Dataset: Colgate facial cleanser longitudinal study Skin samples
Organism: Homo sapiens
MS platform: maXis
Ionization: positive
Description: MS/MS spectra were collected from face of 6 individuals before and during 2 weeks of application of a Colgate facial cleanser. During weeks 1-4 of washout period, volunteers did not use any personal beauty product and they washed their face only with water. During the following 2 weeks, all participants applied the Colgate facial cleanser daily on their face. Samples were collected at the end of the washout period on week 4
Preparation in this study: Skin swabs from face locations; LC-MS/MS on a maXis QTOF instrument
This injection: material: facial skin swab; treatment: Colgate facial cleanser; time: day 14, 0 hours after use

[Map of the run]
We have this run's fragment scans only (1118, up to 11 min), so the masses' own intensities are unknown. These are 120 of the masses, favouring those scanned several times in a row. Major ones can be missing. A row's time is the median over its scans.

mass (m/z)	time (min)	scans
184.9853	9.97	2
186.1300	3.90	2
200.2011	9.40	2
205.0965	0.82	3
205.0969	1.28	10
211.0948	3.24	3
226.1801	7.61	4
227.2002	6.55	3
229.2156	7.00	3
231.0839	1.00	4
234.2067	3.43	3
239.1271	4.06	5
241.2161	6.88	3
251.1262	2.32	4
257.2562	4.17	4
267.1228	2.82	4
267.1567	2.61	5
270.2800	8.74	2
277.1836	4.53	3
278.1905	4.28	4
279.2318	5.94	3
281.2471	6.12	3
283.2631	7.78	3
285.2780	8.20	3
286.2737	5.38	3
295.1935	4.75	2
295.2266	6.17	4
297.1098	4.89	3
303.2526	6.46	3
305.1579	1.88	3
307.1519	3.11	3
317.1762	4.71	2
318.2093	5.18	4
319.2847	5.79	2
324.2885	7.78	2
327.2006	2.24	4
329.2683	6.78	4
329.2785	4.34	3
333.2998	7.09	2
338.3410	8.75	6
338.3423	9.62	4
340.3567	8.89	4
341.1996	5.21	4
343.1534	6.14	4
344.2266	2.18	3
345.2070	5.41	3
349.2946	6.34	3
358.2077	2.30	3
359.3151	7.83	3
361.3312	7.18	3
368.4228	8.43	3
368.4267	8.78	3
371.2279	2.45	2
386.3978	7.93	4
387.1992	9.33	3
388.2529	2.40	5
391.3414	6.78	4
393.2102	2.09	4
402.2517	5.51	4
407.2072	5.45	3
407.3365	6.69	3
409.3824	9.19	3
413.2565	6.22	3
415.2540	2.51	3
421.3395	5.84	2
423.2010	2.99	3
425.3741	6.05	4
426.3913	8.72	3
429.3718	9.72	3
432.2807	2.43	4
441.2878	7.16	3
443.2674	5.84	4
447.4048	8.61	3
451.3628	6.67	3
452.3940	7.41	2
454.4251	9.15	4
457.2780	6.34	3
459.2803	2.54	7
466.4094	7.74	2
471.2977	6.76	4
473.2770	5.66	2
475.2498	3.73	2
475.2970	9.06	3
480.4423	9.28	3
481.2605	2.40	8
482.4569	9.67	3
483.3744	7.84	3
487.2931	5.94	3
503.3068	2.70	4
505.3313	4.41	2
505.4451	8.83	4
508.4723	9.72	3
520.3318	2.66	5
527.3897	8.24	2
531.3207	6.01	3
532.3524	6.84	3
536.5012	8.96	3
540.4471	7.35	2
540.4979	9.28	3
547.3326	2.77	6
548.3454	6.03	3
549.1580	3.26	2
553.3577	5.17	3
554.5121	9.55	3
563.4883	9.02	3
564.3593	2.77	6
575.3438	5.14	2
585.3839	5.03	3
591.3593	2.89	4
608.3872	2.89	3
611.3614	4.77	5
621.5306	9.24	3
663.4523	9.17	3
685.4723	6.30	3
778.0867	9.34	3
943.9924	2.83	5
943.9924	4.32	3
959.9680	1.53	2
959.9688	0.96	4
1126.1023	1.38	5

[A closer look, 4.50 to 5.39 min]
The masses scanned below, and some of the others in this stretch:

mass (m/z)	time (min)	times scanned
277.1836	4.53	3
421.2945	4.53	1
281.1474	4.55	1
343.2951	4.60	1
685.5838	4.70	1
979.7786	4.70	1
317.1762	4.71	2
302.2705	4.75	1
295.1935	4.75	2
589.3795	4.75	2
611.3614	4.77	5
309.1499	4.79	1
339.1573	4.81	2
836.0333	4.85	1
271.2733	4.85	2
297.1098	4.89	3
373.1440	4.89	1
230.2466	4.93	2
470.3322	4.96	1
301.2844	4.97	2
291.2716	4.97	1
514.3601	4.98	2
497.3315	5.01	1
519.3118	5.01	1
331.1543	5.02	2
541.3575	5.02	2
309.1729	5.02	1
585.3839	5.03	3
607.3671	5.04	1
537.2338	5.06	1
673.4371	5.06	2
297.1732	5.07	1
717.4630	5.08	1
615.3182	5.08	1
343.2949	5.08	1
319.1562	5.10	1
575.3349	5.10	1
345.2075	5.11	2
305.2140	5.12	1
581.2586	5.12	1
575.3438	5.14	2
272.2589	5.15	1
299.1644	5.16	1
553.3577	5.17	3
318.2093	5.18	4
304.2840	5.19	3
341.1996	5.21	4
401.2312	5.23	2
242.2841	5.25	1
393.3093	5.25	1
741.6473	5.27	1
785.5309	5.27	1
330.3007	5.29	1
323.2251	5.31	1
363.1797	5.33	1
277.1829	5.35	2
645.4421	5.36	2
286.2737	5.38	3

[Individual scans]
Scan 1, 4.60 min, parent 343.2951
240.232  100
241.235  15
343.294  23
Ion formula C19H39N2O3+; adduct and structure open. (p = 0.99). Class: Carboxylic acids and derivatives.
Assigned peaks: m/z 240.232 C15H30NO+ | m/z 343.294 precursor

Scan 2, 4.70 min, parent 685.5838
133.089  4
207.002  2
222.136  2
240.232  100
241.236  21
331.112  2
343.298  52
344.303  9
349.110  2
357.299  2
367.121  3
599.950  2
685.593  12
Ion formula C38H77N4O6+; adduct and structure open. (p = 0.97).
Assigned peaks: m/z 240.232 C15H30NO+

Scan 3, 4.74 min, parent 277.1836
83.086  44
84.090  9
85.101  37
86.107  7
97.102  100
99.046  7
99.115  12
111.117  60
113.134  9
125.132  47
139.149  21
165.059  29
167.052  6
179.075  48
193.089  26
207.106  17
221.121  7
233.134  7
Ion formula C14H29O3S+; adduct and structure open. (p = 0.97).
Assigned peaks: m/z 83.086 C6H11+ | m/z 85.101 C6H13+ | m/z 97.102 C7H13+ | m/z 111.117 C8H15+ | m/z 113.134 C8H17+ | m/z 125.132 C9H17+ | m/z 179.075 C7H15O3S+ (loss of C7H14) | m/z 193.089 C8H17O3S+ (loss of C6H12) | m/z 207.106 C9H19O3S+ (loss of C5H10) | m/z 221.121 C10H21O3S+ (loss of C4H8)

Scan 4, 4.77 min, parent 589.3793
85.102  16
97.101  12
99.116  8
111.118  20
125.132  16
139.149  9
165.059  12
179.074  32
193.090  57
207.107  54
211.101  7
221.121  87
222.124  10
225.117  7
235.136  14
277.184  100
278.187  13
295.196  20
Ion formula C28H61O8S2+; adduct and structure open. (p = 0.96).
Assigned peaks: m/z 85.102 C6H13+ | m/z 97.101 C7H13+ | m/z 99.116 C7H15+ | m/z 111.118 C8H15+ | m/z 125.132 C9H17+ | m/z 139.149 C10H19+ | m/z 179.074 C7H15O3S+ | m/z 193.090 C8H17O3S+ | m/z 211.101 C8H19O4S+ | m/z 221.121 C10H21O3S+ | m/z 235.136 C11H23O3S+ | m/z 277.184 C14H29O3S+

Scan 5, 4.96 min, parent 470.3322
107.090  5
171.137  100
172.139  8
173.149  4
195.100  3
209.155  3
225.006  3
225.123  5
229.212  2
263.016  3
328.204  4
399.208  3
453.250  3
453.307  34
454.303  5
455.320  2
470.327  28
C22H48NO9+; most likely C22H44O9 as [M+NH4]+. No structure assigned. (p = 0.97). Class: Fatty Acyls.
Assigned peaks: m/z 171.137 C10H19O2+ | m/z 453.307 C22H45O9+ (loss of NH3) | m/z 454.303 C21H44NO9+ (loss of CH4) | m/z 470.327 precursor
Ranked candidates for C22H44O9 [M+NH4]+: CCCCCCCC(=O)OCCOCCOCCOCCOCCOCCOCCO 0.49 | CCCCC(CC)C(=O)OCCOCCOCCOCCOCCOCCOCCO 0.25 | none of these 0.26

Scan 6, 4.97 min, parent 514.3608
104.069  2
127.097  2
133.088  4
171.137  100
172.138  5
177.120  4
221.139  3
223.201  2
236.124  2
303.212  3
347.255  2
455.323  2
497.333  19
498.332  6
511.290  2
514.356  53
C24H52NO10+; most likely C24H48O10 as [M+NH4]+. No structure assigned. (p = 0.96). Class: Fatty Acyls.
Assigned peaks: m/z 171.137 C10H19O2+ | m/z 497.333 C24H49O10+ (loss of NH3) | m/z 514.356 precursor
Ranked candidates for C24H48O10 [M+NH4]+: CCCCCCCC(=O)OCCOCCOCCOCCOCCOCCOCCOCCO 0.42 | CCCCC(CC)C(=O)OCCOCCOCCOCCOCCOCCOCCOCCO 0.23 | none of these 0.35

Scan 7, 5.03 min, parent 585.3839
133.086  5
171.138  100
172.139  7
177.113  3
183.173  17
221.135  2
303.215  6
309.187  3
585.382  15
[M+H]+ of C28H56O12; best candidate, uncertain: CCCCCCCC(=O)OCCOCCOCCOCCOCCOCCOCCOCCOCCOCCO. (p = 0.54).
Assigned peaks: m/z 133.086 C6H13O3+ | m/z 171.138 C10H19O2+ | m/z 183.173 C12H23O+ | m/z 303.215 C16H31O5+ | m/z 585.382 precursor
Ranked candidates for C28H56O12 [M+H]+: CCCCCCCC(=O)OCCOCCOCCOCCOCCOCCOCCOCCOCCOCCO 0.54 | CCCCC(CC)C(=O)OCCOCCOCCOCCOCCOCCOCCOCCOCCOCCO 0.11 | none of these 0.35

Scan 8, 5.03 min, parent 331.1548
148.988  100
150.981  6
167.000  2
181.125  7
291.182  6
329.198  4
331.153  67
Ion formula probably C14H28NaO5S+. A better scan would help confirm this. (p = 0.72).
Assigned peaks: m/z 148.988 C2H6NaO4S+ | m/z 331.153 precursor
Ranked candidates for C14H28O5S [M+Na]+: 2-dodecanoyloxyethanesulfonic acid, CCCCCCCCCCCC(=O)OCCS(=O)(=O)O 0.29 | none of these 0.71

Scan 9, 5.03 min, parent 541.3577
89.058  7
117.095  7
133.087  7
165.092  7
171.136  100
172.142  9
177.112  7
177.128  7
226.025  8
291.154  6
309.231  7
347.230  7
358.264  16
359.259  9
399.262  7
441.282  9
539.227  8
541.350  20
Ion formula probably C26H53O11+. Some main peaks are unassigned, so the spectrum may be mixed.

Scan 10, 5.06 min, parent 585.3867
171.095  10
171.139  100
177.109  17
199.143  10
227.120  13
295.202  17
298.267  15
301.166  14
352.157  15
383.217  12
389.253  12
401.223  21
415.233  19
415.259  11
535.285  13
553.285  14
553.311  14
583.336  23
Ion formula probably C28H57O12+. A better scan would help confirm this. Some main peaks are unassigned, so the spectrum may be mixed.

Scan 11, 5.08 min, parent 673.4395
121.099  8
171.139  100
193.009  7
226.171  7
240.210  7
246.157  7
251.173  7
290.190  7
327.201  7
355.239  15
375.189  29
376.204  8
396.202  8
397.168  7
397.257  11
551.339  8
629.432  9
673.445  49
[M+H]+ of C32H64O14; best candidate, uncertain: CCCCCCCC(=O)OCCOCCOCCOCCOCCOCCOCCOCCOCCOCCOCCOCCO. A better scan would help confirm this. (p = 0.63).
Assigned peaks: m/z 171.139 C10H19O2+ | m/z 327.201 C14H31O8+ | m/z 355.239 C27H31+
Ranked candidates for C32H64O14 [M+H]+: CCCCCCCC(=O)OCCOCCOCCOCCOCCOCCOCCOCCOCCOCCOCCOCCO 0.63 | CCCCC(CC)C(=O)OCCOCCOCCOCCOCCOCCOCCOCCOCCOCCOCCOCCO 0.07 | none of these 0.30

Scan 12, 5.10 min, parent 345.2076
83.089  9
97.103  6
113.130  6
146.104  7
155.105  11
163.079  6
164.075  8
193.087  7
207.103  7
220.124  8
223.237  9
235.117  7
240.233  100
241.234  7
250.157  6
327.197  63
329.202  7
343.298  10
Ion formula probably C21H29O4+. A better scan would help confirm this. Some main peaks are unassigned, so the spectrum may be mixed.

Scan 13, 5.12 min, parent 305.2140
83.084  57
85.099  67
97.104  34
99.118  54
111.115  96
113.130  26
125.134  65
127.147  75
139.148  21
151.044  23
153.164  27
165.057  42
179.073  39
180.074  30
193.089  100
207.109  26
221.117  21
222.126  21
Ion formula probably C16H33O3S+. A better scan would help confirm this.

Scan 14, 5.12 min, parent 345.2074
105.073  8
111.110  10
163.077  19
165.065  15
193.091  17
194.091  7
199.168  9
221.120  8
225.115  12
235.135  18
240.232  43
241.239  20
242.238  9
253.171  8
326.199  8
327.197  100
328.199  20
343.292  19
Ion formula probably C21H29O4+. A better scan would help confirm this.

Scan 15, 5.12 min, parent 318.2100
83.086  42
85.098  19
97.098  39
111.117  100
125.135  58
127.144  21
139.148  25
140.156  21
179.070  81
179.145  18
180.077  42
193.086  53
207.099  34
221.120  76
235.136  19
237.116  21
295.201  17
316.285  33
Ion formula probably C16H32NO3S+. Some main peaks are unassigned, so the spectrum may be mixed.

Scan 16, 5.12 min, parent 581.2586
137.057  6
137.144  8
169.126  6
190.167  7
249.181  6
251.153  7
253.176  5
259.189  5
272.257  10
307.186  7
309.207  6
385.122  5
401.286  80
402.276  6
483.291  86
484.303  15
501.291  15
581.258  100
Ion formula probably C24H46NaO12S+. A better scan would help confirm this. (p = 0.73).
Assigned peaks: m/z 137.057 C6H10NaO2+ | m/z 249.181 C14H26NaO2+ | m/z 253.176 C13H26NaO3+ | m/z 259.189 C14H27O4+ | m/z 307.186 C16H28NaO4+ | m/z 483.291 C24H44NaO8+ (loss of H2O4S) | m/z 501.291 C22H45O12+ (loss of C2HNaS) | m/z 581.258 precursor

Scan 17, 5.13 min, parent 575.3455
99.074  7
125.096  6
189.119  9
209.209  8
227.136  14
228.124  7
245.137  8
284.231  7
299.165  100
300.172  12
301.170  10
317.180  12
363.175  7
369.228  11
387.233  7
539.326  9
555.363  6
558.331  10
Ion formula probably C29H51O11+. A better scan would help confirm this. (p = 0.88).
Assigned peaks: m/z 125.096 C8H13O+ | m/z 245.137 C12H21O5+ | m/z 299.165 C19H23O3+ | m/z 369.228 C20H33O6+

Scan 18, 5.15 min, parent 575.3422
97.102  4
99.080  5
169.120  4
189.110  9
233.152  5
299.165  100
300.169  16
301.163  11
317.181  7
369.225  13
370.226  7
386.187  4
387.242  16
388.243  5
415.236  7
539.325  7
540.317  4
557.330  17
Ion formula C29H51O11+; adduct and structure open. A better scan would help confirm this. (p = 0.94).
Assigned peaks: m/z 99.080 C6H11O+ | m/z 233.152 C15H21O2+ | m/z 299.165 C19H23O3+ | m/z 301.163 C15H25O6+ | m/z 369.225 C20H33O6+ | m/z 539.325 C29H47O9+ (loss of 2 H2O) | m/z 557.330 C29H49O10+ (loss of H2O)

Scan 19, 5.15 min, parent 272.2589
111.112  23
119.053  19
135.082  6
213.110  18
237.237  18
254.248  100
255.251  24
Ion formula C16H34NO2+; adduct and structure open. A better scan would help confirm this.

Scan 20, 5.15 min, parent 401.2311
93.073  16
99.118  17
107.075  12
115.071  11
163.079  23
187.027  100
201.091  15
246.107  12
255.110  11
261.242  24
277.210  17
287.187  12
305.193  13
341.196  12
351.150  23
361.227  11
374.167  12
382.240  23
Ion formula probably C24H33O5+. A better scan would help confirm this. Some main peaks are unassigned, so the spectrum may be mixed.

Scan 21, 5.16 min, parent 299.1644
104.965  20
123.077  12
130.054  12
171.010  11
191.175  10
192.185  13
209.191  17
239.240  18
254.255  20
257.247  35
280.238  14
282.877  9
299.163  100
Ion formula probably C19H23O3+. A better scan would help confirm this. Some main peaks are unassigned, so the spectrum may be mixed.

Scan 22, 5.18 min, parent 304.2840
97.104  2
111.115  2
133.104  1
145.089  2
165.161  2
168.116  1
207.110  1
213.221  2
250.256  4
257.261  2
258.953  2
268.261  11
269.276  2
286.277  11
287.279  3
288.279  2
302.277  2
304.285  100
C17H38NO3+; most likely C17H37NO3 as [M+H]+. No structure assigned.

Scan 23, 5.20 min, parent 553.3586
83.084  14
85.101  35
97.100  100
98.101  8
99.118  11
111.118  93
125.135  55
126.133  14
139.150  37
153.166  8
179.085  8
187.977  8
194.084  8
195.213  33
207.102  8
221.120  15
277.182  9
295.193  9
Small ions: 111.118 C8H15+, 97.100 C7H13+, 85.101 C6H13+, 83.084 C6H11+.

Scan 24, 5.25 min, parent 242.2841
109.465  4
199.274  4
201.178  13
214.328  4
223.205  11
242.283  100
Ion formula probably C16H36N+. A better scan would help confirm this.

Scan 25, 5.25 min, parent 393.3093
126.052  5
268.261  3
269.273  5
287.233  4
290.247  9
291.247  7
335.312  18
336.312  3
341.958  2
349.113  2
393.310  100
Ion formula probably C21H42N2NaO3+.

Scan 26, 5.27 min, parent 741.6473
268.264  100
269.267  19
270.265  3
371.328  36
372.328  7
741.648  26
Ion formula probably C42H85N4O6+. (p = 0.81).
Assigned peaks: m/z 268.264 C17H34NO+ | m/z 372.328 C25H42NO+ | m/z 741.648 precursor

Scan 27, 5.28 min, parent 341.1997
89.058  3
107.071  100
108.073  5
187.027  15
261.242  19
[M+H]+ of C15H32O6S; a weak lead is 2-(2-undecoxyethoxy)ethyl hydrogen sulfate, CCCCCCCCCCCOCCOCCOS(=O)(=O)O or something close to it. (p = 0.59).
Assigned peaks: m/z 107.071 C4H11O3+ | m/z 187.027 C4H11O6S+ | m/z 261.242 C15H33O3+ (loss of SO3)

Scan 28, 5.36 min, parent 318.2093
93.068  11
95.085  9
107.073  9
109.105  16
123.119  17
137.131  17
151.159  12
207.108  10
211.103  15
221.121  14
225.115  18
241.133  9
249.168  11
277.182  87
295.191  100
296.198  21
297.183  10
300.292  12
Ion formula probably C16H32NO3S+. A better scan would help confirm this. Some main peaks are unassigned, so the spectrum may be mixed.

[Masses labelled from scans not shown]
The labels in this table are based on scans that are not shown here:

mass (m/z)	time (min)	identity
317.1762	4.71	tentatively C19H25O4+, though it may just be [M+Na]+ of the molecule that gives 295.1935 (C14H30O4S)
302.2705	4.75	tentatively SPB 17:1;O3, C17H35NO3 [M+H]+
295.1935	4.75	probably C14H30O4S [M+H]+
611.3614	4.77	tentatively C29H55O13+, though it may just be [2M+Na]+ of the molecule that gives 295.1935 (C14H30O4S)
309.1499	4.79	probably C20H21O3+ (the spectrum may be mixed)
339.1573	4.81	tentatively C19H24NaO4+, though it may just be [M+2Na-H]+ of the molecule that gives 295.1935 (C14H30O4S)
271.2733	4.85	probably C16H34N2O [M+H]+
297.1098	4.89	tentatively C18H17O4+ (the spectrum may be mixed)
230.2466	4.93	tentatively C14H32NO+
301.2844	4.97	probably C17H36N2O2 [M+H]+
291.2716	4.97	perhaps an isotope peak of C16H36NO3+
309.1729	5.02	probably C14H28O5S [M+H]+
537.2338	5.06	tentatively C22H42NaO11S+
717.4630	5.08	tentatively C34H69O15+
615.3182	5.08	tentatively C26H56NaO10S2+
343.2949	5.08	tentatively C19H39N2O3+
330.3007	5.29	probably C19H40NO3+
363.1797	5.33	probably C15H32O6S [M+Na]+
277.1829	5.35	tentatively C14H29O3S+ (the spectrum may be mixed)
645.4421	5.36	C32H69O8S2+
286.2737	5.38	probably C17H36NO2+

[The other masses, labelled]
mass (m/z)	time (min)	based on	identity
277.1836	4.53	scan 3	C14H29O3S+
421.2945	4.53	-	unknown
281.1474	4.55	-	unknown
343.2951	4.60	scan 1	C19H39N2O3+
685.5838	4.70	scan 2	C38H77N4O6+
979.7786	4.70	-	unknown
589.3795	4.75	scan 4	C28H61O8S2+
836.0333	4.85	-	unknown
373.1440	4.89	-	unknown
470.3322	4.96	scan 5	probably C22H44O9 [M+NH4]+
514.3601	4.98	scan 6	probably C24H48O10 [M+NH4]+
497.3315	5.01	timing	probably [M+H]+ of the molecule that gives 514.3601 (C24H48O10)
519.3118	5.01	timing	probably [M+Na]+ of the molecule that gives 514.3601 (C24H48O10)
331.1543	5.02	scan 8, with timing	probably [M+Na]+ of the molecule that gives 309.1729 (C14H28O5S)
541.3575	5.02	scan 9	tentatively C26H53O11+ (the spectrum may be mixed)
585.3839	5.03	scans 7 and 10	tentatively CCCCCCCC(=O)OCCOCCOCCOCCOCCOCCOCCOCCOCCOCCO, C28H56O12 [M+H]+, usually a lab contaminant
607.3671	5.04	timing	probably [M+Na]+ of the molecule that gives 585.3839 (tentatively CCCCCCCC(=O)OCCOCCOCCOCCOCCOCCOCCOCCOCCOCCO), usually a lab contaminant
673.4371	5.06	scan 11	tentatively CCCCCCCC(=O)OCCOCCOCCOCCOCCOCCOCCOCCOCCOCCOCCOCCO, C32H64O14 [M+H]+, usually a lab contaminant
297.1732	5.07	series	likely a PEG-type polymer or detergent, in a series with steps of C2H4O
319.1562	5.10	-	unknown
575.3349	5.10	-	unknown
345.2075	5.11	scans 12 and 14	tentatively C21H29O4+ (the spectrum may be mixed)
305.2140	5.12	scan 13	tentatively C16H33O3S+
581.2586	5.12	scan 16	tentatively C24H46NaO12S+
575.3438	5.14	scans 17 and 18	tentatively C29H51O11+
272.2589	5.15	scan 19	probably C16H34NO2+
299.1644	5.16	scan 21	tentatively C19H23O3+ (the spectrum may be mixed)
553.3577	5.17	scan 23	unknown
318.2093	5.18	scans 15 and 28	tentatively C16H32NO3S+ (the spectrum may be mixed)
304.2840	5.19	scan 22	probably C17H37NO3 [M+H]+
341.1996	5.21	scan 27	tentatively 2-(2-undecoxyethoxy)ethyl hydrogen sulfate or an isomer, C15H32O6S [M+H]+, usually a lab contaminant
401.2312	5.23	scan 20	tentatively C24H33O5+ (the spectrum may be mixed)
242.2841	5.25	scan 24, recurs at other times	tentatively C16H36N+ (perhaps background, or a peak's tail)
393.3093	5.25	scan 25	tentatively C21H42N2NaO3+
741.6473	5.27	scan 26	tentatively C42H85N4O6+
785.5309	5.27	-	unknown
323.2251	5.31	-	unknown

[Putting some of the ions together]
- At 4.98 min, 3 masses probably come from one molecule, C24H48O10: 514.3601 [M+NH4]+, 497.3315 [M+H]+ and 519.3118 [M+Na]+.
- At 5.02 min, 2 masses probably come from one molecule, C14H28O5S: 309.1729 [M+H]+ and 331.1543 [M+Na]+.
- At 5.03 min, 2 masses probably come from one molecule, tentatively CCCCCCCC(=O)OCCOCCOCCOCCOCCOCCOCCOCCOCCOCCO (C28H56O12), usually a lab contaminant: 585.3839 [M+H]+ and 607.3671 [M+Na]+.